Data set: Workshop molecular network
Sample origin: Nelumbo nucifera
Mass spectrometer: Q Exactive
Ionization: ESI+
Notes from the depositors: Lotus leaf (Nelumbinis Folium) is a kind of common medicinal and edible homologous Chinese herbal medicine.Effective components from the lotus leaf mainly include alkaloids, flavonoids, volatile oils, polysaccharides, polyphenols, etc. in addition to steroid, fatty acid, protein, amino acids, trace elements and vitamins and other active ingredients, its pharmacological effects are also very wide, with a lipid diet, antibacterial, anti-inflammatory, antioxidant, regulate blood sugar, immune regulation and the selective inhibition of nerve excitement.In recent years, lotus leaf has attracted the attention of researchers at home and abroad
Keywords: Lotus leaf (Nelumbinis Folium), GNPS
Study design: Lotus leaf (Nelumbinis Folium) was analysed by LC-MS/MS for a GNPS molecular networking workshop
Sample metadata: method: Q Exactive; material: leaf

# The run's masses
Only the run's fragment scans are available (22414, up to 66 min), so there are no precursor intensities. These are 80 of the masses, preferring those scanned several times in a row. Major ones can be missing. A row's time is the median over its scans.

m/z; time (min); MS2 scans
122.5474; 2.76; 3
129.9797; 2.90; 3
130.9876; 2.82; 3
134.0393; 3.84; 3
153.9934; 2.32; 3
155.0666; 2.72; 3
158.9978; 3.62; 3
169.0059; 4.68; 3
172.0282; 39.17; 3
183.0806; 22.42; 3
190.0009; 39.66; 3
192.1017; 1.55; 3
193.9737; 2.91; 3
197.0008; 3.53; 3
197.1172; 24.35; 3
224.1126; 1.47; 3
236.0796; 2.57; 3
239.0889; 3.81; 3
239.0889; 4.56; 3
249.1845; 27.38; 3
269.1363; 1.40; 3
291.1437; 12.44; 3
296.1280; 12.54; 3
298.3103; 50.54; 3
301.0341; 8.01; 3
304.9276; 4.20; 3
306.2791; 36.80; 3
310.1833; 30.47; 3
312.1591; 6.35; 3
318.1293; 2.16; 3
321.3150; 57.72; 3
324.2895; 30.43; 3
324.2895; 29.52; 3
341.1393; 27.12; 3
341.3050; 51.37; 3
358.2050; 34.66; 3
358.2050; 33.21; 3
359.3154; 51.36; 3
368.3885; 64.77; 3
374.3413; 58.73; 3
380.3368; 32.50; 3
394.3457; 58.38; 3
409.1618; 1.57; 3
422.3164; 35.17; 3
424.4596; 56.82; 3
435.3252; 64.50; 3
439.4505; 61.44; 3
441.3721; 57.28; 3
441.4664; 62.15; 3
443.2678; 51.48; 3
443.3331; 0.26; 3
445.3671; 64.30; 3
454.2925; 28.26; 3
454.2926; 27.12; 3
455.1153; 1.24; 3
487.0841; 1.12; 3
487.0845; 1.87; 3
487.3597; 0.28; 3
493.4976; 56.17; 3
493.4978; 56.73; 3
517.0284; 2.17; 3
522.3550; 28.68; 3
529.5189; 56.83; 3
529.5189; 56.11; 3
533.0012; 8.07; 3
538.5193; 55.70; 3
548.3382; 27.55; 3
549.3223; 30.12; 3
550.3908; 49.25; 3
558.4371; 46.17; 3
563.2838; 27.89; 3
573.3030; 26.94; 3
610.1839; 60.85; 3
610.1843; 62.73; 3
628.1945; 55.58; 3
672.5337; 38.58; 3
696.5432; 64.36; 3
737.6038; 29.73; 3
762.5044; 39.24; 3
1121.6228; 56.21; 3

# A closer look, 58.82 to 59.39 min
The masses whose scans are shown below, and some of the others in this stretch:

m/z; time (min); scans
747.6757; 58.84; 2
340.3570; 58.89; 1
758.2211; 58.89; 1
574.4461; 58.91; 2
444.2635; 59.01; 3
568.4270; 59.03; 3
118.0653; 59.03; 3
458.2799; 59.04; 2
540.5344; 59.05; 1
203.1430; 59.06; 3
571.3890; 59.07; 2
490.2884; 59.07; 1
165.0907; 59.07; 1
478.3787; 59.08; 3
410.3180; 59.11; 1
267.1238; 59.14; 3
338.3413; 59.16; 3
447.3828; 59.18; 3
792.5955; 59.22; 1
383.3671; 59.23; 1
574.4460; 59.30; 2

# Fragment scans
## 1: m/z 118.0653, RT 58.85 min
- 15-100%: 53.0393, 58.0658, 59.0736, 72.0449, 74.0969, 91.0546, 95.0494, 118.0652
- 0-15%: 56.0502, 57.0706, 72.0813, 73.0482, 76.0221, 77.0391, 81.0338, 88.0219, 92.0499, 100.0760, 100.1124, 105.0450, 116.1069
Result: Ion formula C8H8N+; adduct and structure open.

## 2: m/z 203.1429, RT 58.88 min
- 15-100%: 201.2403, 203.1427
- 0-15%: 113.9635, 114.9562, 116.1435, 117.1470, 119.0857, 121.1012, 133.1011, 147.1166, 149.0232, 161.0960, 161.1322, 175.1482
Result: Best ion formula, uncertain: C14H19O+.

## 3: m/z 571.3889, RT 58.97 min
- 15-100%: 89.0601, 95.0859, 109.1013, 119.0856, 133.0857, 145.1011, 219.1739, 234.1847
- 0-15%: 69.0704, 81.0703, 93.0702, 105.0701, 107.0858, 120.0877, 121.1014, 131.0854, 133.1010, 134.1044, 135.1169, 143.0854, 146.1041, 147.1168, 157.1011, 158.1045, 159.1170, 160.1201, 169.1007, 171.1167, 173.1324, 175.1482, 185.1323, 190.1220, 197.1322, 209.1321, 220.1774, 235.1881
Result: By mass alone: 173.1324 C13H17+, 171.1167 C13H15+, 159.1170 C12H15+, 157.1011 C12H13+, 147.1168 C11H15+, 145.1011 C11H13+, 143.0854 C11H11+, 135.1169 C10H15+, 133.1010 C10H13+, 133.0857 C6H13O3+, 131.0854 C10H11+, 121.1014 C9H13+, 119.0856 C9H11+, 109.1013 C8H13+, 107.0858 C8H11+, 105.0701 C8H9+, 95.0859 C7H11+, 93.0702 C7H9+, 89.0601 C4H9O2+, 81.0703 C6H9+, 69.0704 C5H9+. No confident formula. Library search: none.

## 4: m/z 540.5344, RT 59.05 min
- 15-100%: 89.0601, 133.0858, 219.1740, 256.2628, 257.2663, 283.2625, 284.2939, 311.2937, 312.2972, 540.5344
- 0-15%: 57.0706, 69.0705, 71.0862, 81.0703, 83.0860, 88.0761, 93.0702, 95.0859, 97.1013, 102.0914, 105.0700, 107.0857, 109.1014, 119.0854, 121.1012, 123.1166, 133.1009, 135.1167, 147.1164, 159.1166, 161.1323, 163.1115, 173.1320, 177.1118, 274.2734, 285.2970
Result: Best ion formula, uncertain: C34H70NO3+.
Annotated peaks: 57.0706 = C4H9+; 69.0705 = C5H9+; 81.0703 = C6H9+; 83.0860 = C6H11+; 93.0702 = C7H9+; 95.0859 = C7H11+; 97.1013 = C7H13+; 105.0700 = C8H9+; 107.0857 = C8H11+; 109.1014 = C8H13+; 119.0854 = C9H11+; 121.1012 = C9H13+; 123.1166 = C9H15+; 133.1009 = C10H13+; 135.1167 = C10H15+; 147.1164 = C11H15+; 159.1166 = C12H15+; 161.1323 = C12H17+; 173.1320 = C13H17+; 219.1740 = C15H23O+; 256.2628 = C16H34NO+; 274.2734 = C16H36NO2+; 283.2625 = C18H35O2+; 540.5344 = C34H70NO3+ precursor

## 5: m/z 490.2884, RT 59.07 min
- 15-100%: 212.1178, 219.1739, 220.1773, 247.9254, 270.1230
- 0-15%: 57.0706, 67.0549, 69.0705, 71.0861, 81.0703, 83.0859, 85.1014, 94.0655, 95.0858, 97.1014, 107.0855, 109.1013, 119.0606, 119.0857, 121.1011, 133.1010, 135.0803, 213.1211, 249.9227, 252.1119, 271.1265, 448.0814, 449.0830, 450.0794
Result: By mass alone: 135.0803 C9H11O+, 109.1013 C8H13+, 95.0858 C7H11+, 81.0703 C6H9+. Ranked ion formulas (unconfirmed): C24H41N3NaO6+, score 0.09. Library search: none.

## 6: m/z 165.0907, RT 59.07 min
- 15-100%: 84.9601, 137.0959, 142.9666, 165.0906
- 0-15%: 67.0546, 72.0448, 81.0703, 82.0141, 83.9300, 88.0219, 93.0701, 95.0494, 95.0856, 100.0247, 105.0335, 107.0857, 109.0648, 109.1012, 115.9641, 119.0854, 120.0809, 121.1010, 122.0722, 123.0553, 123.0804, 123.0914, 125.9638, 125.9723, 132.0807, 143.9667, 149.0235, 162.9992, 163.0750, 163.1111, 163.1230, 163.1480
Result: Mass differences fit CO to 137.0959. By mass alone: 137.0959 C9H13O+, 123.0914 C7H11N2+, 123.0804 C8H11O+, 123.0553 C6H7N2O+, 120.0809 C8H10N+, 119.0854 C9H11+, 109.1012 C8H13+, 109.0648 C7H9O+, 107.0857 C8H11+, 95.0856 C7H11+, 95.0494 C6H7O+, 81.0703 C6H9+. No confident formula. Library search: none.

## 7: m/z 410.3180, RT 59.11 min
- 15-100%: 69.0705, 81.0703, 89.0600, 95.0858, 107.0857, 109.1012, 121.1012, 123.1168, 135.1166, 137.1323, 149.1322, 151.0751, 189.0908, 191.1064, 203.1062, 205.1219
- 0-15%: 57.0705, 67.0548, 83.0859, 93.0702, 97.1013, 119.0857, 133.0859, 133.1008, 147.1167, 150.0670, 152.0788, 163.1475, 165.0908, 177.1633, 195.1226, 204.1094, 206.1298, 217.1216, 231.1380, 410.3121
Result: By mass alone: 149.1322 C11H17+, 147.1167 C11H15+, 137.1323 C10H17+, 135.1166 C10H15+, 133.0859 C6H13O3+, 123.1168 C9H15+, 121.1012 C9H13+, 119.0857 C9H11+, 109.1012 C8H13+, 107.0857 C8H11+, 97.1013 C7H13+, 95.0858 C7H11+, 93.0702 C7H9+, 89.0600 C4H9O2+, 83.0859 C6H11+, 81.0703 C6H9+, 67.0548 C5H7+. No confident formula. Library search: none.

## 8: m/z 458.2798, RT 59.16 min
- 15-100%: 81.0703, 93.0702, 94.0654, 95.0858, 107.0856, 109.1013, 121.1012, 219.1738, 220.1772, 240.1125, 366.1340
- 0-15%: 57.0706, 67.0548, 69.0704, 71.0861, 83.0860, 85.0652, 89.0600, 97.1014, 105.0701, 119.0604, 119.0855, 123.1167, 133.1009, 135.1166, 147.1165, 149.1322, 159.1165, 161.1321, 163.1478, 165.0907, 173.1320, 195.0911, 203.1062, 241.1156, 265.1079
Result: By mass alone: 159.1165 C12H15+, 149.1322 C11H17+, 147.1165 C11H15+, 135.1166 C10H15+, 133.1009 C10H13+, 123.1167 C9H15+, 121.1012 C9H13+, 119.0855 C9H11+, 119.0604 C7H7N2+, 109.1013 C8H13+, 107.0856 C8H11+, 105.0701 C8H9+, 97.1014 C7H13+, 95.0858 C7H11+, 94.0654 C6H8N+, 93.0702 C7H9+, 89.0600 C4H9O2+, 85.0652 C5H9O+, 83.0860 C6H11+, 81.0703 C6H9+, 71.0861 C5H11+, 69.0704 C5H9+. No confident formula. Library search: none.

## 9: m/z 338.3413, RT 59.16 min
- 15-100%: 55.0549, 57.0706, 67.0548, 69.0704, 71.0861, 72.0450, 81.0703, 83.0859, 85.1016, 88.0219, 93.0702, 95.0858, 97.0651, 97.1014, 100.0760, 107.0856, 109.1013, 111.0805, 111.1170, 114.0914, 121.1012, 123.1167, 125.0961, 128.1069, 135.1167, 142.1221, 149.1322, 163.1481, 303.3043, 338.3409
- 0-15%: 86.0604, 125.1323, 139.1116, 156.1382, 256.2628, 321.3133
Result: Probably FA 22:1 amide, C22H43NO, as [M+H]+.
Annotated peaks: 55.0549 = C4H7+; 57.0706 = C4H9+; 67.0548 = C5H7+; 69.0704 = C5H9+; 71.0861 = C5H11+; 72.0450 = C3H6NO+; 81.0703 = C6H9+; 83.0859 = C6H11+; 85.1016 = C6H13+; 86.0604 = C4H8NO+; 93.0702 = C7H9+; 95.0858 = C7H11+; 97.0651 = C6H9O+; 97.1014 = C7H13+; 100.0760 = C5H10NO+; 107.0856 = C8H11+; 109.1013 = C8H13+; 111.0805 = C7H11O+; 111.1170 = C8H15+; 114.0914 = C6H12NO+; 121.1012 = C9H13+; 123.1167 = C9H15+; 125.0961 = C8H13O+; 125.1323 = C9H17+; 128.1069 = C7H14NO+; 135.1167 = C10H15+; 139.1116 = C9H15O+; 142.1221 = C8H16NO+; 149.1322 = C11H17+; 156.1382 = C9H18NO+; 163.1481 = C12H19+; 256.2628 = C16H34NO+ (loss of C6H10); 303.3043 = C22H39+ (loss of H2O + NH3); 338.3409 = C22H44NO+ precursor

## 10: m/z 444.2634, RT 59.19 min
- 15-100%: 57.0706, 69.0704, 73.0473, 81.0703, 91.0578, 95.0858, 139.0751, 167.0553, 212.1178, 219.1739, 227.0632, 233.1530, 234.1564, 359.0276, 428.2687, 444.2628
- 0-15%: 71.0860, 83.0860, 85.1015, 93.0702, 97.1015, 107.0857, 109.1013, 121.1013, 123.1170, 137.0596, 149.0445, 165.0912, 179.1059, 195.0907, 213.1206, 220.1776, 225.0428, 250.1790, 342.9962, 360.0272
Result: By mass alone: 165.0912 C10H13O2+, 149.0445 C5H9O5+, 123.1170 C9H15+, 121.1013 C9H13+, 109.1013 C8H13+, 107.0857 C8H11+, 97.1015 C7H13+, 95.0858 C7H11+, 93.0702 C7H9+, 85.1015 C6H13+, 83.0860 C6H11+, 81.0703 C6H9+, 71.0860 C5H11+, 69.0704 C5H9+. No confident formula. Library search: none.

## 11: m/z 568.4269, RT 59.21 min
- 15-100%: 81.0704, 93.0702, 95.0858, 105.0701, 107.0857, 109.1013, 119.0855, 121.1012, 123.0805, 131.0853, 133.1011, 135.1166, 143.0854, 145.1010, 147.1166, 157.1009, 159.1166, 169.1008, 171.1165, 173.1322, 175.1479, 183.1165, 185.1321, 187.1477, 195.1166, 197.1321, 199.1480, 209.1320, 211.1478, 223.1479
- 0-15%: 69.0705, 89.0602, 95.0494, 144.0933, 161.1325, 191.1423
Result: By mass alone: 173.1322 C13H17+, 171.1165 C13H15+, 161.1325 C12H17+, 159.1166 C12H15+, 157.1009 C12H13+, 147.1166 C11H15+, 145.1010 C11H13+, 143.0854 C11H11+, 135.1166 C10H15+, 133.1011 C10H13+, 131.0853 C10H11+, 123.0805 C8H11O+, 121.1012 C9H13+, 119.0855 C9H11+, 109.1013 C8H13+, 107.0857 C8H11+, 105.0701 C8H9+, 95.0858 C7H11+, 95.0494 C6H7O+, 93.0702 C7H9+, 89.0602 C4H9O2+, 81.0704 C6H9+. No confident formula. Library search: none.

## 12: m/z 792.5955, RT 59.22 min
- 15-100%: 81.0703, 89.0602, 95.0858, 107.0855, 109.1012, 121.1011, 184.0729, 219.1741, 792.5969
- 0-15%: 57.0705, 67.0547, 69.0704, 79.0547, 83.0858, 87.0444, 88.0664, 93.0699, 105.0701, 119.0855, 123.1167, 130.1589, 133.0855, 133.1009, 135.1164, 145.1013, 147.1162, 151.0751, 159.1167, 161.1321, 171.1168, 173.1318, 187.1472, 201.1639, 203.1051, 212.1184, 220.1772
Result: By mass alone: 171.1168 C13H15+, 159.1167 C12H15+, 145.1013 C11H13+, 133.1009 C10H13+, 130.1589 C8H20N+, 123.1167 C9H15+, 121.1011 C9H13+, 119.0855 C9H11+, 109.1012 C8H13+, 107.0855 C8H11+, 105.0701 C8H9+, 95.0858 C7H11+, 93.0699 C7H9+, 89.0602 C4H9O2+, 87.0444 C4H7O2+, 83.0858 C6H11+, 81.0703 C6H9+, 79.0547 C6H7+, 69.0704 C5H9+, 67.0547 C5H7+. No confident formula. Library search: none.

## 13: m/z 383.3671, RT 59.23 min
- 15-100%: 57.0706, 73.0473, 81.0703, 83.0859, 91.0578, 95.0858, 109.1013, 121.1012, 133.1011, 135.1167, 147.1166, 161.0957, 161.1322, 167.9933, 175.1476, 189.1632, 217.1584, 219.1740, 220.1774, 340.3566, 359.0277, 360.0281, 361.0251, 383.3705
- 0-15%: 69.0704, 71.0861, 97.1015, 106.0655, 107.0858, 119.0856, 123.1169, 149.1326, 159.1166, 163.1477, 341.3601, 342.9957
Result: Best ion formula, uncertain: C28H47+. Some main peaks are unassigned, so the spectrum may be mixed.

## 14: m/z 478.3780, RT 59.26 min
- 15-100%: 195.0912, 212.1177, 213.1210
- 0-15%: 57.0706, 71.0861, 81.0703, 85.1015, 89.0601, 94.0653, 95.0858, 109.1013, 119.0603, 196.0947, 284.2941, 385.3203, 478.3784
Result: C31H48N3O+; most likely C31H47N3O as [M+H]+. No structure assigned. Likely class: Benzene and substituted derivatives.
Annotated peaks: 57.0706 = C4H9+; 71.0861 = C5H11+; 81.0703 = C6H9+; 94.0653 = C6H8N+; 95.0858 = C7H11+; 109.1013 = C8H13+; 119.0603 = C7H7N2+; 195.0912 = C13H11N2+; 212.1177 = C13H14N3+; 478.3784 = C31H48N3O+ precursor
Structure candidates for C31H47N3O [M+H]+, most likely first: CCCCCCCCCCCCCCCCCC(=O)NC(=Nc1ccccc1)Nc1ccccc1 (in silico) (20%); none of these (80%)

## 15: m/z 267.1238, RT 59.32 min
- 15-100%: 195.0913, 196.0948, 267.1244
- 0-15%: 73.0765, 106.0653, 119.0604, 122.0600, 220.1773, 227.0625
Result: Formula only (level 4): C15H14N4O, [M+H]+.
Annotated peaks: 73.0765 = C3H9N2+; 106.0653 = C7H8N+; 119.0604 = C7H7N2+; 195.0913 = C13H11N2+ (loss of C2H4N2O); 267.1244 = C15H15N4O+ precursor

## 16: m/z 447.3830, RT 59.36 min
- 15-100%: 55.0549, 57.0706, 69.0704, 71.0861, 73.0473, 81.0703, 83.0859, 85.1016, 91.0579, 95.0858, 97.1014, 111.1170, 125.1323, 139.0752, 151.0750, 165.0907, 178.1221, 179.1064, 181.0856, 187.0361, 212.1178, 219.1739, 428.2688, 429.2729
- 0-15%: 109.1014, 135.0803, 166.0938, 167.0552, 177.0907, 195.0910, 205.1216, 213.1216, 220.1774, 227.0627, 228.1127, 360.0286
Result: Ion formula C29H51O3+; adduct and structure open. Likely class: Prenol lipids.
Annotated peaks: 55.0549 = C4H7+; 57.0706 = C4H9+; 69.0704 = C5H9+; 71.0861 = C5H11+; 81.0703 = C6H9+; 83.0859 = C6H11+; 85.1016 = C6H13+; 95.0858 = C7H11+; 97.1014 = C7H13+; 109.1014 = C8H13+; 111.1170 = C8H15+; 125.1323 = C9H17+; 135.0803 = C9H11O+; 139.0752 = C8H11O2+; 151.0750 = C9H11O2+; 165.0907 = C10H13O2+; 177.0907 = C11H13O2+; 179.1064 = C11H15O2+; 181.0856 = C10H13O3+; 205.1216 = C13H17O2+; 219.1739 = C15H23O+

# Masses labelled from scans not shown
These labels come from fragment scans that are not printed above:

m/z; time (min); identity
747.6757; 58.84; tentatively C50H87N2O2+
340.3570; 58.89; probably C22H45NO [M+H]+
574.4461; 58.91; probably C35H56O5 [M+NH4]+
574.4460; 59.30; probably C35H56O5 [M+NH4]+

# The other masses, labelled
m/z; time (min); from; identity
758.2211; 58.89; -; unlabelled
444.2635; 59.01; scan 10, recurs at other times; unlabelled (perhaps background, or a peak's tail)
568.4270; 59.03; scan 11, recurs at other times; unlabelled (perhaps background, or a peak's tail)
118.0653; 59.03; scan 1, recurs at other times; probably C8H8N+ (perhaps background, or a peak's tail)
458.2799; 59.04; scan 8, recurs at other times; unlabelled (perhaps background, or a peak's tail)
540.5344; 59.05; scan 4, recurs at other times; tentatively C34H70NO3+ (perhaps background, or a peak's tail)
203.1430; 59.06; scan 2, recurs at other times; tentatively C14H19O+ (perhaps background, or a peak's tail)
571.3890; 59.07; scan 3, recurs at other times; unlabelled (perhaps background, or a peak's tail)
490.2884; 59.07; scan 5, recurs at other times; unlabelled (perhaps background, or a peak's tail)
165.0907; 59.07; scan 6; unlabelled
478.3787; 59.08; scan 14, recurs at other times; probably C31H47N3O [M+H]+ (perhaps background, or a peak's tail)
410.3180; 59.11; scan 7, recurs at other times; unlabelled (perhaps background, or a peak's tail)
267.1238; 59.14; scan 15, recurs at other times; probably C15H14N4O [M+H]+ (perhaps background, or a peak's tail)
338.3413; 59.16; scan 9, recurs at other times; likely FA 22:1 amide, C22H43NO [M+H]+, usually a lab contaminant (perhaps background, or a peak's tail)
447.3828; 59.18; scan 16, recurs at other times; C29H51O3+ (perhaps background, or a peak's tail)
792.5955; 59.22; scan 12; unlabelled
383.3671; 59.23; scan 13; tentatively C28H47+ (the spectrum may be mixed)